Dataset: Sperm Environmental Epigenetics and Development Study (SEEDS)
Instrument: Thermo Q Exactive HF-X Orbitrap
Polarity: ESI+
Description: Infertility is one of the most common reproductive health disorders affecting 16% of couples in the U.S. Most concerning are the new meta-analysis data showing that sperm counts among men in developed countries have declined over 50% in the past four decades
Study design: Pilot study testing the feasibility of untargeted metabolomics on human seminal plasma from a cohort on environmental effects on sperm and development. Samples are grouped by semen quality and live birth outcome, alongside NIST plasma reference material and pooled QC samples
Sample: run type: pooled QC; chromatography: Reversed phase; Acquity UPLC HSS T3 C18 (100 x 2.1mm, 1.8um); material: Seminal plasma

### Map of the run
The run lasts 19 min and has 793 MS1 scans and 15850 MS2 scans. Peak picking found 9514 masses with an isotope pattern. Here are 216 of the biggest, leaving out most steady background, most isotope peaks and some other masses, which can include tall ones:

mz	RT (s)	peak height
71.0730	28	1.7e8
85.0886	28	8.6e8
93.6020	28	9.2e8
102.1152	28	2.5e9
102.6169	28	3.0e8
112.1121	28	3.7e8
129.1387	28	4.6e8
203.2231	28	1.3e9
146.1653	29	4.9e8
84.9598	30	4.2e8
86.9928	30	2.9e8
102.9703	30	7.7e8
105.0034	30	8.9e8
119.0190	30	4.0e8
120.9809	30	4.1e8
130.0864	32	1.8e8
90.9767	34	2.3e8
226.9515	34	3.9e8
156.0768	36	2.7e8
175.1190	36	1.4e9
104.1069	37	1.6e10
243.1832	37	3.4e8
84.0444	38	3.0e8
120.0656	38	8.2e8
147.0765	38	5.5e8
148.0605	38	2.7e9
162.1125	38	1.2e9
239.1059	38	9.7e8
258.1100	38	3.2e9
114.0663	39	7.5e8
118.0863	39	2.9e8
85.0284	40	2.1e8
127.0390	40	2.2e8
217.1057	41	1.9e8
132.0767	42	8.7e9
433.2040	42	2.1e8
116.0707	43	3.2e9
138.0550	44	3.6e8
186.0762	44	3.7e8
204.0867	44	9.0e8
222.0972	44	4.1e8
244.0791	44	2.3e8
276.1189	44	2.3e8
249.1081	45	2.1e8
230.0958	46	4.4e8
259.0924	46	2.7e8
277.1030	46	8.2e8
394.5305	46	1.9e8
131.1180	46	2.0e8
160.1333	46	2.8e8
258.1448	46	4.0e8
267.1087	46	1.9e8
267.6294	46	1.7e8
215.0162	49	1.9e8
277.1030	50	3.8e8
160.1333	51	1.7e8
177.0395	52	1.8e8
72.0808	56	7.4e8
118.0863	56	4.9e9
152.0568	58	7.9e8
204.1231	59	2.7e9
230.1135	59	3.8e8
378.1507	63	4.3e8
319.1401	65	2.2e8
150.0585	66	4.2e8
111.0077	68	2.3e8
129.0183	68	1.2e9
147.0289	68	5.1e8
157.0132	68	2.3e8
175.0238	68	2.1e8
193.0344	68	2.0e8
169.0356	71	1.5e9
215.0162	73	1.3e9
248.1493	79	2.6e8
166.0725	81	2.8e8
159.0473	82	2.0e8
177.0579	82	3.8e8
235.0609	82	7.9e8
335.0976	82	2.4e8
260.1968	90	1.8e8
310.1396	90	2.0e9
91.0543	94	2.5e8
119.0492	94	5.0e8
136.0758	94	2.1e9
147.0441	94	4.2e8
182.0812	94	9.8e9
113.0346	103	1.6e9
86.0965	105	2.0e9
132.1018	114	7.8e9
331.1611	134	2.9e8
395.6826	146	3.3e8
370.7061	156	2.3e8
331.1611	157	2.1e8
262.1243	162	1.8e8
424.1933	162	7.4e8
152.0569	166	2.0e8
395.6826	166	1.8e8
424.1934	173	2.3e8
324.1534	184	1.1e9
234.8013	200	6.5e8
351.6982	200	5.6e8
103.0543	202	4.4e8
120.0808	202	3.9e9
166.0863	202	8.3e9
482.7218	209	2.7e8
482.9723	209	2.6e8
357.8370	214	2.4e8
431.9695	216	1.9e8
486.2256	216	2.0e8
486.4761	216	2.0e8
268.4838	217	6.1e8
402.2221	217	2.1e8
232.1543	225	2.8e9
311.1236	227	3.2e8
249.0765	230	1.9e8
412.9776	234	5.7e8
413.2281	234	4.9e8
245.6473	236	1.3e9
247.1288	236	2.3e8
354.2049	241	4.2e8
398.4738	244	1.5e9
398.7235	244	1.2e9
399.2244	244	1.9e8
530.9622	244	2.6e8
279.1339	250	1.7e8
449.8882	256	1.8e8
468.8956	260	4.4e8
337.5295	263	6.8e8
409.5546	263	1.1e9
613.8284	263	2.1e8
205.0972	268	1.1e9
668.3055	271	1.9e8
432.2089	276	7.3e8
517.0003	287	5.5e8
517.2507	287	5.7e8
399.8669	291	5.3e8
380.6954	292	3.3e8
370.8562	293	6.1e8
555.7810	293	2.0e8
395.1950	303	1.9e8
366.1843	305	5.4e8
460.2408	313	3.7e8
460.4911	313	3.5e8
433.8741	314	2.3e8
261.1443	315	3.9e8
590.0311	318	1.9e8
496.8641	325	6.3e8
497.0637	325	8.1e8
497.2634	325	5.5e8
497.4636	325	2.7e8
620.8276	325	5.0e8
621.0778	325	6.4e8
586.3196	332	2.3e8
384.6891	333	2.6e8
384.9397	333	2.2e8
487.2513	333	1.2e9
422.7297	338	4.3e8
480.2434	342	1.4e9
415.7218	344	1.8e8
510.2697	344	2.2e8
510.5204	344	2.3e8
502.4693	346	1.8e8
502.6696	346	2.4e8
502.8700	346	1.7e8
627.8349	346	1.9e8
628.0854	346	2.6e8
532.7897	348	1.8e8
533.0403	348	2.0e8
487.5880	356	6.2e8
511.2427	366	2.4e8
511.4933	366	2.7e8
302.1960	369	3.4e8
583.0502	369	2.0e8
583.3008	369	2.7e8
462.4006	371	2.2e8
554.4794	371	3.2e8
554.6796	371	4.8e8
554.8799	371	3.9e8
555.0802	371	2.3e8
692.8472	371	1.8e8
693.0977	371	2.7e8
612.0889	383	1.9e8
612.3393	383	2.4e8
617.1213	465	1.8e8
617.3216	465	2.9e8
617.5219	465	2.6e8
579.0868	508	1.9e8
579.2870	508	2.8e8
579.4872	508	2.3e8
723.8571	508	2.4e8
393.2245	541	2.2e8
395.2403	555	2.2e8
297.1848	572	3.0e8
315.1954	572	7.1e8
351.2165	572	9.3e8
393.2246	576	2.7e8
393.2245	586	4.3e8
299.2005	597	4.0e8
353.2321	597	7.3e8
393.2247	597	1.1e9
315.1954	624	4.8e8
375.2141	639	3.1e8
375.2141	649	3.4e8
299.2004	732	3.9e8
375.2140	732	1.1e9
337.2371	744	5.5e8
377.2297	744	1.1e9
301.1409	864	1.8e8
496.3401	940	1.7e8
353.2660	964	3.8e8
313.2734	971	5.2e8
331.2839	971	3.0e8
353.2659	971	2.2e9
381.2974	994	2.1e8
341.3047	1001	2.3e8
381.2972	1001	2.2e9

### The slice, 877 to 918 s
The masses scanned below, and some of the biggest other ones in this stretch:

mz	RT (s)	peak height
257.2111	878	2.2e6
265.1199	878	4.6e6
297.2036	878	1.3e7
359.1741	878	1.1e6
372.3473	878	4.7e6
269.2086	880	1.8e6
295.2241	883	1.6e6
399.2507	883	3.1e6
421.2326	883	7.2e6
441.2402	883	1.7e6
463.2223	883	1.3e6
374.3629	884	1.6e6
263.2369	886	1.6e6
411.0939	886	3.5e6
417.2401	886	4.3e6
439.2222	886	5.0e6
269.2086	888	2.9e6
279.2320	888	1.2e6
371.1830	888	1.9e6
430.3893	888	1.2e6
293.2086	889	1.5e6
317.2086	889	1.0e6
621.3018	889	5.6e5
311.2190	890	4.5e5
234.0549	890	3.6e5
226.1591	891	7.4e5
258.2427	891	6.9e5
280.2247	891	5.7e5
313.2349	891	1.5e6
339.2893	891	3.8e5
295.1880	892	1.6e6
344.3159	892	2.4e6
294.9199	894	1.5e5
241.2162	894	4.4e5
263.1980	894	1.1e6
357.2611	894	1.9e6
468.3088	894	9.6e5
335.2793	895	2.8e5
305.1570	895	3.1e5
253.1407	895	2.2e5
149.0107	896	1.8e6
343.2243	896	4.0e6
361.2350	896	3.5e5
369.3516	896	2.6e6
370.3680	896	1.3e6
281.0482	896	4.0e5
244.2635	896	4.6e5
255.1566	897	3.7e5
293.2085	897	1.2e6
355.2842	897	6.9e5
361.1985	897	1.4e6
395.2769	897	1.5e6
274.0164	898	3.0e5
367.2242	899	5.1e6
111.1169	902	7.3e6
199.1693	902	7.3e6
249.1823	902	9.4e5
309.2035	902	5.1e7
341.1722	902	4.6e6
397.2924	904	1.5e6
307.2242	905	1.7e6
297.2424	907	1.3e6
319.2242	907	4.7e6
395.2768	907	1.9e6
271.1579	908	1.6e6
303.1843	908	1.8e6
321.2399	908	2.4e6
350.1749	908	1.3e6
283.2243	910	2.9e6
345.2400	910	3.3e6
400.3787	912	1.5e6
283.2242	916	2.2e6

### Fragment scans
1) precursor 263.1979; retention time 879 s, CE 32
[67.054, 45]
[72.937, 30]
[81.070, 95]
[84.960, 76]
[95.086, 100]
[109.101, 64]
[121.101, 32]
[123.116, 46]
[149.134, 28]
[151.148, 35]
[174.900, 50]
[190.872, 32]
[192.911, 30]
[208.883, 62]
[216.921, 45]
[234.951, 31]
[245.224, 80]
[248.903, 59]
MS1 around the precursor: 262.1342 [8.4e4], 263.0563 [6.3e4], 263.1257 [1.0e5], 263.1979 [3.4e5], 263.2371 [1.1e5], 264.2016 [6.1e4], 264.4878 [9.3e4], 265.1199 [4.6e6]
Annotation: Likely inorganic or metal-containing ion. A better scan would help confirm this. Estimated probability 0.78. The spectrum may be mixed.

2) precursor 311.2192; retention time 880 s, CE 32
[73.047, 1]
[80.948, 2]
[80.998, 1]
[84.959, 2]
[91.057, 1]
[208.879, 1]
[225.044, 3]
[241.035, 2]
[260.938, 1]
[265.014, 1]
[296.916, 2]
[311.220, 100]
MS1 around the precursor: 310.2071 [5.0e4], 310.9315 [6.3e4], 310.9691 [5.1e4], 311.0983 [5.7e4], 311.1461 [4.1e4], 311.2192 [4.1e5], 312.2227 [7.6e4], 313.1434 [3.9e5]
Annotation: Tentative composition C16H32NaO4+. A better scan would help confirm this.

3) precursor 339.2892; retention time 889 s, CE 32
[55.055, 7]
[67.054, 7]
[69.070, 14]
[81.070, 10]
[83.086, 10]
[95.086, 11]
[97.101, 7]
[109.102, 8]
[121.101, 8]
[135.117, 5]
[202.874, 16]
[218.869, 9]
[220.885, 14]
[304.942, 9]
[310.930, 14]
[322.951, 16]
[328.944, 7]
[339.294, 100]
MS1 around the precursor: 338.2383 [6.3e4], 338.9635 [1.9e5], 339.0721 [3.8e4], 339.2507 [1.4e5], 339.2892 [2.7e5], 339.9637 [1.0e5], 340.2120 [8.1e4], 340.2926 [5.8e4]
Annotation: Fragments with one fitting formula: 135.117 C10H15+, 121.101 C9H13+, 109.102 C8H13+, 97.101 C7H13+, 95.086 C7H11+, 83.086 C6H11+, 81.070 C6H9+, 69.070 C5H9+, 67.054 C5H7+, 55.055 C4H7+. The spectrum may be mixed.

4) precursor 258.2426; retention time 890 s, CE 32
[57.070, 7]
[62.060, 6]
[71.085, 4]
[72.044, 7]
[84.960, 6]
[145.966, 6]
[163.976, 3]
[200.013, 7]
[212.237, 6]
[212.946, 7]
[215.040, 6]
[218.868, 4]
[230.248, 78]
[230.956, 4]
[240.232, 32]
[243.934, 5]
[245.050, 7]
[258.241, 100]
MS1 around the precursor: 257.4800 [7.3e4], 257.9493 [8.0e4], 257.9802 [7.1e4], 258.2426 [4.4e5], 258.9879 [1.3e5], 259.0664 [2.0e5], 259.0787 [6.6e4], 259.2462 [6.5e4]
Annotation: Precursor loses H2O to 240.232, CO to 230.248. Formula candidates: C15H32NO2+, score 0.95. If right, neutral C15H31NO2, [M+H]+. Under C15H32NO2+: assigned ions: 240.232 C15H30NO+, 230.248 C14H32NO+, 212.237 C14H30N+, 72.044 C3H6NO+, 71.085 C5H11+, 62.060 C2H8NO+, 57.070 C4H9+.

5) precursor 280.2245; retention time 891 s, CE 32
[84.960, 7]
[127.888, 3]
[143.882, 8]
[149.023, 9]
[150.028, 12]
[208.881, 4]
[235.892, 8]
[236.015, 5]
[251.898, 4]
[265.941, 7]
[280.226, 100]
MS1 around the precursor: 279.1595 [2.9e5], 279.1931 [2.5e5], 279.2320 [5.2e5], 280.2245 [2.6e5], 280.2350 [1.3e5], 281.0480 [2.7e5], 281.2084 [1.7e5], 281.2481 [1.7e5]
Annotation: The ion is C15H31NNaO2+. This ion alone may not settle the call.

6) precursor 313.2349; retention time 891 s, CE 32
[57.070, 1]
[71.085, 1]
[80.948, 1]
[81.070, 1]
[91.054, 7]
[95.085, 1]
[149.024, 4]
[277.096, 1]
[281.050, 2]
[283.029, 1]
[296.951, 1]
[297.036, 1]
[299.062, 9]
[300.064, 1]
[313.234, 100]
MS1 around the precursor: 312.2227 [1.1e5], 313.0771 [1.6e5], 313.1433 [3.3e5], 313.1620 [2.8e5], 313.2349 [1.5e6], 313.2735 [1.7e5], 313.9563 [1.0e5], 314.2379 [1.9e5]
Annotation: Fragments with one fitting formula: 95.085 C7H11+, 91.054 C7H7+, 81.070 C6H9+, 71.085 C5H11+, 57.070 C4H9+.

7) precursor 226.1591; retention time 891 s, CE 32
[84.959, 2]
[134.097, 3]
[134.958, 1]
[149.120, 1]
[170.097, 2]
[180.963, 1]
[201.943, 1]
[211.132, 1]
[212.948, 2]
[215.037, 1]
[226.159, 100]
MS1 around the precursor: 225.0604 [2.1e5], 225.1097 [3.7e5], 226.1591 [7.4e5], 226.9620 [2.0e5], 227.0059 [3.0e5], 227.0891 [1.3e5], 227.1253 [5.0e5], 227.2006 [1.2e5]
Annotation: The ion is C16H20N+.

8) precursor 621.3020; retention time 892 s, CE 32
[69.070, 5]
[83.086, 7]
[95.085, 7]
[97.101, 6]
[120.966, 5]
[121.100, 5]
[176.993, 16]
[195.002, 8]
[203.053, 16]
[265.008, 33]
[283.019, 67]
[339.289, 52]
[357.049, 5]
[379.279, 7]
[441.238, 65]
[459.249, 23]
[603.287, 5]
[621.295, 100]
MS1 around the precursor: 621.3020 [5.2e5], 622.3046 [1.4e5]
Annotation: Precursor loses C6H10O5 to 459.249, C6H12O6 to 441.238. Fragments with one fitting formula: 97.101 C7H13+, 83.086 C6H11+, 69.070 C5H9+.

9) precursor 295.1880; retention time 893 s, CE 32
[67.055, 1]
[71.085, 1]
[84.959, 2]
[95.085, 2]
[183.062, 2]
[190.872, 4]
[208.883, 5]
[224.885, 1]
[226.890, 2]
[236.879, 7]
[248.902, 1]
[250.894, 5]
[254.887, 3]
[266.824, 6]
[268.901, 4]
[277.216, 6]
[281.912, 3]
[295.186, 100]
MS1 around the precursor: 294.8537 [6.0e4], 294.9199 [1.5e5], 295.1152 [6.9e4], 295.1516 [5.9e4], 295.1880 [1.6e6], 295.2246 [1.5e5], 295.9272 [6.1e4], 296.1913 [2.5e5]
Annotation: Likely inorganic or metal-containing ion. Estimated probability 0.80.

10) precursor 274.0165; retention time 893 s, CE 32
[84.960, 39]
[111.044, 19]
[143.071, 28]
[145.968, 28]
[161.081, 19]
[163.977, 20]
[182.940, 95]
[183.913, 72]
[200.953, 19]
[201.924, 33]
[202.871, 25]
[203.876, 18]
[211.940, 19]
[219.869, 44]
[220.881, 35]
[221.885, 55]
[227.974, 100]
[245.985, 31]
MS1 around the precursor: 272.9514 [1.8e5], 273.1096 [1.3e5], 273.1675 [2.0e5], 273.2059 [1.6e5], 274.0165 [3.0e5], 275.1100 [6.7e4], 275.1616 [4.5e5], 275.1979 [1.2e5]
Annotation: Likely inorganic or metal-containing ion. Estimated probability 0.80.

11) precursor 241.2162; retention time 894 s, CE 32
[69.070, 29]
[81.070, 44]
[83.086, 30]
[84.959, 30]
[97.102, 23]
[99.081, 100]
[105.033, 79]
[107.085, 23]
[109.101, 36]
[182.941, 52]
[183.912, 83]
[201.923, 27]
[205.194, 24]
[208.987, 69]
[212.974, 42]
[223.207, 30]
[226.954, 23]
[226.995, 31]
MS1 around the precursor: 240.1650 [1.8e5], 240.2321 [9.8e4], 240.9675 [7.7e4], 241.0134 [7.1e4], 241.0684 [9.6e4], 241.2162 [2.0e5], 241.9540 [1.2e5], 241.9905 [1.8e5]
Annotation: Fragments with one fitting formula: 109.101 C8H13+, 99.081 C6H11O+, 97.102 C7H13+, 83.086 C6H11+, 81.070 C6H9+, 69.070 C5H9+. The spectrum may be mixed.

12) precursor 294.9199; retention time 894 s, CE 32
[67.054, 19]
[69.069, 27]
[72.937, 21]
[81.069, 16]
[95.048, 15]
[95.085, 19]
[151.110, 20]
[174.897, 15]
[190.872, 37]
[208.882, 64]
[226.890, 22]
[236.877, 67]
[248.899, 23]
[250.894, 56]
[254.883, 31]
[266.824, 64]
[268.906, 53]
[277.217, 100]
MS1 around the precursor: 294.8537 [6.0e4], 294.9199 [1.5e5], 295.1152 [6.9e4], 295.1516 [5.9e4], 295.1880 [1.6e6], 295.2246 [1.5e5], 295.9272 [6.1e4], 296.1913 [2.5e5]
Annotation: Likely inorganic or metal-containing ion. Estimated probability 0.80. The spectrum may be mixed.

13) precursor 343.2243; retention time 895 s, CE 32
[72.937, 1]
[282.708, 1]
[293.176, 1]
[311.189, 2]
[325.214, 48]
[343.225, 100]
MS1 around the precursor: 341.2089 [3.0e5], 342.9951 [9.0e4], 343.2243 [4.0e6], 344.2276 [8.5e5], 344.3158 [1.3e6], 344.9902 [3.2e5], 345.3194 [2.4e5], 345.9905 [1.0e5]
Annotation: Tentative composition C20H32NaO3+. Estimated probability 0.83.
Candidates for C20H32O3 [M+Na]+, with the chance of each: C=CC(C)(O)CCC1C(=C)CCC2C(C)(C(=O)O)CCCC12C (13%); other (87%)
Peak formulas, by exact mass: m/z 325.214 C20H30NaO2+; m/z 343.225 C20H32NaO3+ precursor

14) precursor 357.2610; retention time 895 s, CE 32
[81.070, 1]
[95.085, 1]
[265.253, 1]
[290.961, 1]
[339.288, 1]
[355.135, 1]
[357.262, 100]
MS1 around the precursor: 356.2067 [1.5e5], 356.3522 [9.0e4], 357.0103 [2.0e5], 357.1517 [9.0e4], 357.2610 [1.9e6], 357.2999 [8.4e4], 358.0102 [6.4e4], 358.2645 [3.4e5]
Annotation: Tentatively 2-[2-[2-(2-decoxyethoxy)ethoxy]ethoxy]ethanol, CCCCCCCCCCOCCOCCOCCOCCO or a related isomer (C18H38O5, [M+Na]+). This ion alone may not settle the call. Estimated probability 0.64.
Peak formulas, by exact mass: m/z 81.070 C6H9+; m/z 95.085 C7H11+; m/z 265.253 C18H33O+; m/z 357.262 C18H38NaO5+ precursor

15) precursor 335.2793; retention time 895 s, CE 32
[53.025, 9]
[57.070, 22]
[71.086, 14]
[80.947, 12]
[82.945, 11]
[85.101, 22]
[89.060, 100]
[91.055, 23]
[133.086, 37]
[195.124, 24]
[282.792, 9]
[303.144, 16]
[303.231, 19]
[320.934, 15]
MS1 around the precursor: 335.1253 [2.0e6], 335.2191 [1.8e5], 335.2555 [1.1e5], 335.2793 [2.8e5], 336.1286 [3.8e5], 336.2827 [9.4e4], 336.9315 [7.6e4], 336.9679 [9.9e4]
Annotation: Tentatively 2-[2-[2-(2-decoxyethoxy)ethoxy]ethoxy]ethanol, CCCCCCCCCCOCCOCCOCCOCCO or a related isomer (C18H38O5, [M+H]+). Estimated probability 0.65. Likely class: Organooxygen compounds. The spectrum may be mixed.
Peak formulas, by exact mass: m/z 57.070 C4H9+; m/z 71.086 C5H11+; m/z 85.101 C6H13+; m/z 91.055 C7H7+

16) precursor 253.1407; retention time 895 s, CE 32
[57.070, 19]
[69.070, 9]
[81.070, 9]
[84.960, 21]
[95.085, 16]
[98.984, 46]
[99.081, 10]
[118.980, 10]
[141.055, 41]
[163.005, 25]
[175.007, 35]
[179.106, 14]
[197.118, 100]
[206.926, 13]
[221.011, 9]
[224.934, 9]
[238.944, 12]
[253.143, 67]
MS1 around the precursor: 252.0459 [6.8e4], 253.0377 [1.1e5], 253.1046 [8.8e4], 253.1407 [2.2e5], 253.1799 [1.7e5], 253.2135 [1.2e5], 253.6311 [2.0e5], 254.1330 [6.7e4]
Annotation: Fragments with one fitting formula: 99.081 C6H11O+, 95.085 C7H11+, 81.070 C6H9+, 69.070 C5H9+, 57.070 C4H9+. The spectrum may be mixed.

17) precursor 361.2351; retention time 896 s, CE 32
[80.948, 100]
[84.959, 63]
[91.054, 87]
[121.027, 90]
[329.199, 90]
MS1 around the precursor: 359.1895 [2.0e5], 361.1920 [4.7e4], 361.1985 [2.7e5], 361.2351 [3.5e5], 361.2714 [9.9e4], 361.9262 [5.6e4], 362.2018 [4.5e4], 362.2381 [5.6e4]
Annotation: The ion is C20H34NaO4+. This ion alone may not settle the call. The spectrum may be mixed.

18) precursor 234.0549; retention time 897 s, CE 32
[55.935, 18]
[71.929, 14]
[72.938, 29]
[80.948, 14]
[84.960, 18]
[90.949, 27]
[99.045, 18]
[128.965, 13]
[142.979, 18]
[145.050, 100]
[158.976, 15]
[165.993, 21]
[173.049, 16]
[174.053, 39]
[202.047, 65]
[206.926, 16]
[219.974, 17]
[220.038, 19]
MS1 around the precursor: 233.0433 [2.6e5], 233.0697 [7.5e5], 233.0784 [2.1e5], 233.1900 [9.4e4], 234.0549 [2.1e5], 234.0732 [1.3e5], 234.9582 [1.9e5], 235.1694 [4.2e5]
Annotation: Fragments with one fitting formula: 145.050 C6H9O4+. The spectrum may be mixed.

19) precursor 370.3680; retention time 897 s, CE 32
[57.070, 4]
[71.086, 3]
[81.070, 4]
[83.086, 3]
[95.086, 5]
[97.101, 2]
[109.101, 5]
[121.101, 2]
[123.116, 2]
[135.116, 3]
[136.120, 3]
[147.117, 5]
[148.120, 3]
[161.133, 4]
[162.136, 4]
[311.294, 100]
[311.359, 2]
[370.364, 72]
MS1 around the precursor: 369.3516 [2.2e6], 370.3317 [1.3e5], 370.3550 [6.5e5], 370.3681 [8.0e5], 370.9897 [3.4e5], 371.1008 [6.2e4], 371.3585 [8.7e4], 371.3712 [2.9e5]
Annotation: Precursor loses C3H9N to 311.294. Formula candidates: C23H48NO2+, score 0.86. If right, neutral C23H47NO2, [M+H]+. Under C23H48NO2+: fragment formulas: 311.294 C20H39O2+, 161.133 C12H17+, 147.117 C11H15+, 109.101 C8H13+, 95.086 C7H11+, 81.070 C6H9+. The spectrum may be mixed.

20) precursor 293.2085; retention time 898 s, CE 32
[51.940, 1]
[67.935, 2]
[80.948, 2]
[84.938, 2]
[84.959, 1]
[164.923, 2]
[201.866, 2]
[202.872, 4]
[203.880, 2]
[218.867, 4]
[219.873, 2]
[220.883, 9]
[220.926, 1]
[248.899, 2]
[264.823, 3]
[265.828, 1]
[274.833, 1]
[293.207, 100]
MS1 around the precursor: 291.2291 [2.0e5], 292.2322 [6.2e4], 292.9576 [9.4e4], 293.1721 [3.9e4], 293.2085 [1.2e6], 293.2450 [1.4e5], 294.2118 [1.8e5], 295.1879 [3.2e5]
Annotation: Likely inorganic or metal-containing ion. Estimated probability 0.80.

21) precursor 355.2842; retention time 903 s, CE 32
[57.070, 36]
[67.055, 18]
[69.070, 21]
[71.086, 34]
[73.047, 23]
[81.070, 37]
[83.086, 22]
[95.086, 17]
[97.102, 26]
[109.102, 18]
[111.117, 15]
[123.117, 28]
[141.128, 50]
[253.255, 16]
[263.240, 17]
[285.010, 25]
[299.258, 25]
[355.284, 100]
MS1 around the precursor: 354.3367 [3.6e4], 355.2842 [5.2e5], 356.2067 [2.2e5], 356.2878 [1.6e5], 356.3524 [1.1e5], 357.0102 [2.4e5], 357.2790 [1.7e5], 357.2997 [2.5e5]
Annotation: The ion is C21H39O4+. Estimated probability 0.99.
Peak formulas, by exact mass: m/z 57.070 C4H9+; m/z 67.055 C5H7+; m/z 69.070 C5H9+; m/z 71.086 C5H11+; m/z 81.070 C6H9+; m/z 83.086 C6H11+; m/z 95.086 C7H11+; m/z 97.102 C7H13+; m/z 109.102 C8H13+; m/z 111.117 C8H15+; m/z 123.117 C9H15+; m/z 141.128 C9H17O+; m/z 299.258 C18H35O3+; m/z 355.284 C21H39O4+ precursor

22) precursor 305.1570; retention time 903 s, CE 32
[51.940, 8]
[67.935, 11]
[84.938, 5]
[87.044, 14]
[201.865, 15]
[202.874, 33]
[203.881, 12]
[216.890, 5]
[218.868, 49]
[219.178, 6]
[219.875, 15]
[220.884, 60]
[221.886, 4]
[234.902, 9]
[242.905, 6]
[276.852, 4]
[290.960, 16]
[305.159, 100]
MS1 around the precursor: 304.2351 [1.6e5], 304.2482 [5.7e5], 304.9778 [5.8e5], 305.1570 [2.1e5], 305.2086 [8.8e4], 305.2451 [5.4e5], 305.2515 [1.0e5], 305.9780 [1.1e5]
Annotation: Tentative composition C18H25O2S+. A better scan would help confirm this. Much of the strong signal is not assigned to this ion. The spectrum may be mixed.

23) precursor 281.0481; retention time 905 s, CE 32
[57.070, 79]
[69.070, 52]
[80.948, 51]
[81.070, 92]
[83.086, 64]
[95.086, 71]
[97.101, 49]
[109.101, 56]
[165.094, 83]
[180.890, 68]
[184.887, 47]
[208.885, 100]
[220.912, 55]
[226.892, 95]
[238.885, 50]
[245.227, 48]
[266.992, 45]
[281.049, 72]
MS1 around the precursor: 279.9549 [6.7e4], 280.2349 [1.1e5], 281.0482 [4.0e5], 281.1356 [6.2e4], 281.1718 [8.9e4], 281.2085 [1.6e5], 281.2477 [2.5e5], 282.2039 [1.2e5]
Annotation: Likely inorganic or metal-containing ion. A better scan would help confirm this. Estimated probability 0.78. The spectrum may be mixed.

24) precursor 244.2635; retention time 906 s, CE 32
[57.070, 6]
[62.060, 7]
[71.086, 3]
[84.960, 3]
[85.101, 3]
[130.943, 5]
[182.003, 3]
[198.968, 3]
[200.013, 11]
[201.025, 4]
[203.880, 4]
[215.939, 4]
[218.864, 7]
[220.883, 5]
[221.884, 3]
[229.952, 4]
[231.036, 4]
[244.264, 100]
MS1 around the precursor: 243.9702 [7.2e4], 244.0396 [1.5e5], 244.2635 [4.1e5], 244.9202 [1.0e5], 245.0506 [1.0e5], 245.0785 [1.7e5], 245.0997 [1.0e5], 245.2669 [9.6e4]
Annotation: C15H34NO+; most likely C15H33NO as [M+H]+. No structure assigned.

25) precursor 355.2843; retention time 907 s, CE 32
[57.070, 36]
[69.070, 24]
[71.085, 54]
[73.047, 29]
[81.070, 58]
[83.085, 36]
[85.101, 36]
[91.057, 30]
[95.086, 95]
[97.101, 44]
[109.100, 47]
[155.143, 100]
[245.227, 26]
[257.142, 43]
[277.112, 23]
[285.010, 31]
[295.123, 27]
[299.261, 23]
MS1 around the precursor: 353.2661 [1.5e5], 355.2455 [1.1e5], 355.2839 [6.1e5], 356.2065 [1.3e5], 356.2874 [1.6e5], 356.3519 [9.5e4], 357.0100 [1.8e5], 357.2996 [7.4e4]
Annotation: The ion is C21H39O4+. Estimated probability 1.00.
Peak formulas, by exact mass: m/z 57.070 C4H9+; m/z 69.070 C5H9+; m/z 71.085 C5H11+; m/z 81.070 C6H9+; m/z 83.085 C6H11+; m/z 85.101 C6H13+; m/z 95.086 C7H11+; m/z 97.101 C7H13+; m/z 109.100 C8H13+; m/z 155.143 C10H19O+; m/z 245.227 C18H29+

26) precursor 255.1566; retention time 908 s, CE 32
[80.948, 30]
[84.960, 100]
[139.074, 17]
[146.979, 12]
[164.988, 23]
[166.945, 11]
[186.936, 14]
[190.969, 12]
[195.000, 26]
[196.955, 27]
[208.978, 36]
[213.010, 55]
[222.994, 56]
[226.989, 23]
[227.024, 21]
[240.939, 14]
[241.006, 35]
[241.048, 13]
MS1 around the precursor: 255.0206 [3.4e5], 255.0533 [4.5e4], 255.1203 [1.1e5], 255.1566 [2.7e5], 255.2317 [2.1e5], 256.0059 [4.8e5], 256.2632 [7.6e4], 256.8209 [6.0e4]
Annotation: Unknown. The spectrum may be mixed.

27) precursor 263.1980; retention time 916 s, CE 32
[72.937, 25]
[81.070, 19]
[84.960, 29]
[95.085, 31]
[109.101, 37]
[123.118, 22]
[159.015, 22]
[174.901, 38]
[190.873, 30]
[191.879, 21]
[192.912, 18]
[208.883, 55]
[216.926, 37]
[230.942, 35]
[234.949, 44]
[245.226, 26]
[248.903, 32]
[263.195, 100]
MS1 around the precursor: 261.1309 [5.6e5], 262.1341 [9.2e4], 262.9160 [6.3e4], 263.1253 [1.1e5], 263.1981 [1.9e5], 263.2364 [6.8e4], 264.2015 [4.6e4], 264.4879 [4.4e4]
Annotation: Likely inorganic or metal-containing ion. Estimated probability 0.80. The spectrum may be mixed.

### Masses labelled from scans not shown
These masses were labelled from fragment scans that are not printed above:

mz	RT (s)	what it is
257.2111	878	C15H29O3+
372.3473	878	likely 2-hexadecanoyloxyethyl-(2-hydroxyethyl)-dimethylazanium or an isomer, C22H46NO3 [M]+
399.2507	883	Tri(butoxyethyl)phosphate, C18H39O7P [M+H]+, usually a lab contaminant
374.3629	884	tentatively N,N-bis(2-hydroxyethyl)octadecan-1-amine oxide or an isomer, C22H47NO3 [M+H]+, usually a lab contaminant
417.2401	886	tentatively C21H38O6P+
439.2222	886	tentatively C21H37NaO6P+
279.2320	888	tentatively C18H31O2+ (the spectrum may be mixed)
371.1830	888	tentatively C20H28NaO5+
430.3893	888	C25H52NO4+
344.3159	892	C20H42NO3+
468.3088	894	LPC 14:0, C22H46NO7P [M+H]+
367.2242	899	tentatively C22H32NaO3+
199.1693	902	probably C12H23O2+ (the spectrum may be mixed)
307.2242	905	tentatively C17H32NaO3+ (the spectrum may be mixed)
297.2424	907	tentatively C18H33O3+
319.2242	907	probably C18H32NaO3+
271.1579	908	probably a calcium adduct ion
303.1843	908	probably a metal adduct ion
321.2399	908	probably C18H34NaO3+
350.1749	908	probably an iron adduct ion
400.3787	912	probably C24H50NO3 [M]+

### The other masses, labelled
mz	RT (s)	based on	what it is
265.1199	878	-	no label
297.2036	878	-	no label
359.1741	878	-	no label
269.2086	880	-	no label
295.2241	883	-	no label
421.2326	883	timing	probably [M+Na]+ of the molecule that gives 399.2507 (Tri(butoxyethyl)phosphate), usually a lab contaminant
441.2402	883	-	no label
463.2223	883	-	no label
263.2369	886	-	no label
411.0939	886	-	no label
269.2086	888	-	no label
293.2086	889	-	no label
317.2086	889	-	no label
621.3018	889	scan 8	no label
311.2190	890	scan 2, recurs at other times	tentatively C16H32NaO4+ (perhaps background, or a peak's tail)
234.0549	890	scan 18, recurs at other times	no label (perhaps background, or a peak's tail)
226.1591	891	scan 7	probably C16H20N+
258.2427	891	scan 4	no label
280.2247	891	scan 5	probably C15H31NNaO2+
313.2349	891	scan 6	no label
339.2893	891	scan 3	no label
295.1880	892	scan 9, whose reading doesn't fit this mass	no label
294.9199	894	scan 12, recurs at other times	probably an inorganic or metal-containing ion (perhaps background, or a peak's tail)
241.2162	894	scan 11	no label
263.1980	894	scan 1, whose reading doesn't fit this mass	no label
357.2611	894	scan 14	tentatively 2-[2-[2-(2-decoxyethoxy)ethoxy]ethoxy]ethanol or an isomer, C18H38O5 [M+Na]+, usually a lab contaminant
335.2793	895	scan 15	tentatively 2-[2-[2-(2-decoxyethoxy)ethoxy]ethoxy]ethanol or an isomer, C18H38O5 [M+H]+ (the spectrum may be mixed), usually a lab contaminant
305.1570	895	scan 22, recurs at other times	tentatively C18H25O2S+ (the spectrum may be mixed) (perhaps background, or a peak's tail)
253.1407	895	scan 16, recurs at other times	no label (perhaps background, or a peak's tail)
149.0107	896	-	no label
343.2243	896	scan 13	tentatively C20H32NaO3+
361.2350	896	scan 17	probably C20H34NaO4+ (the spectrum may be mixed)
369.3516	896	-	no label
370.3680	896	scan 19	no label
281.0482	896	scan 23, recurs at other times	probably an inorganic or metal-containing ion (perhaps background, or a peak's tail)
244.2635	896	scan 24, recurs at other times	probably C15H33NO [M+H]+ (perhaps background, or a peak's tail)
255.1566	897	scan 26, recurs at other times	no label (perhaps background, or a peak's tail)
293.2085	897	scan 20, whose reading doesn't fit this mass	no label
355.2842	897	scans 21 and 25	C21H39O4+
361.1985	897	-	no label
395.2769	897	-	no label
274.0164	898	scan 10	probably an inorganic or metal-containing ion
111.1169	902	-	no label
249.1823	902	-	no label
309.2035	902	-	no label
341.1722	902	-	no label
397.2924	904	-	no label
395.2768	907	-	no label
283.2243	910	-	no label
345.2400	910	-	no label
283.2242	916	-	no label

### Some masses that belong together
- At 883 s, 2 masses probably come from one molecule, Tri(butoxyethyl)phosphate (C18H39O7P), usually a lab contaminant: 399.2507 [M+H]+ and 421.2326 [M+Na]+.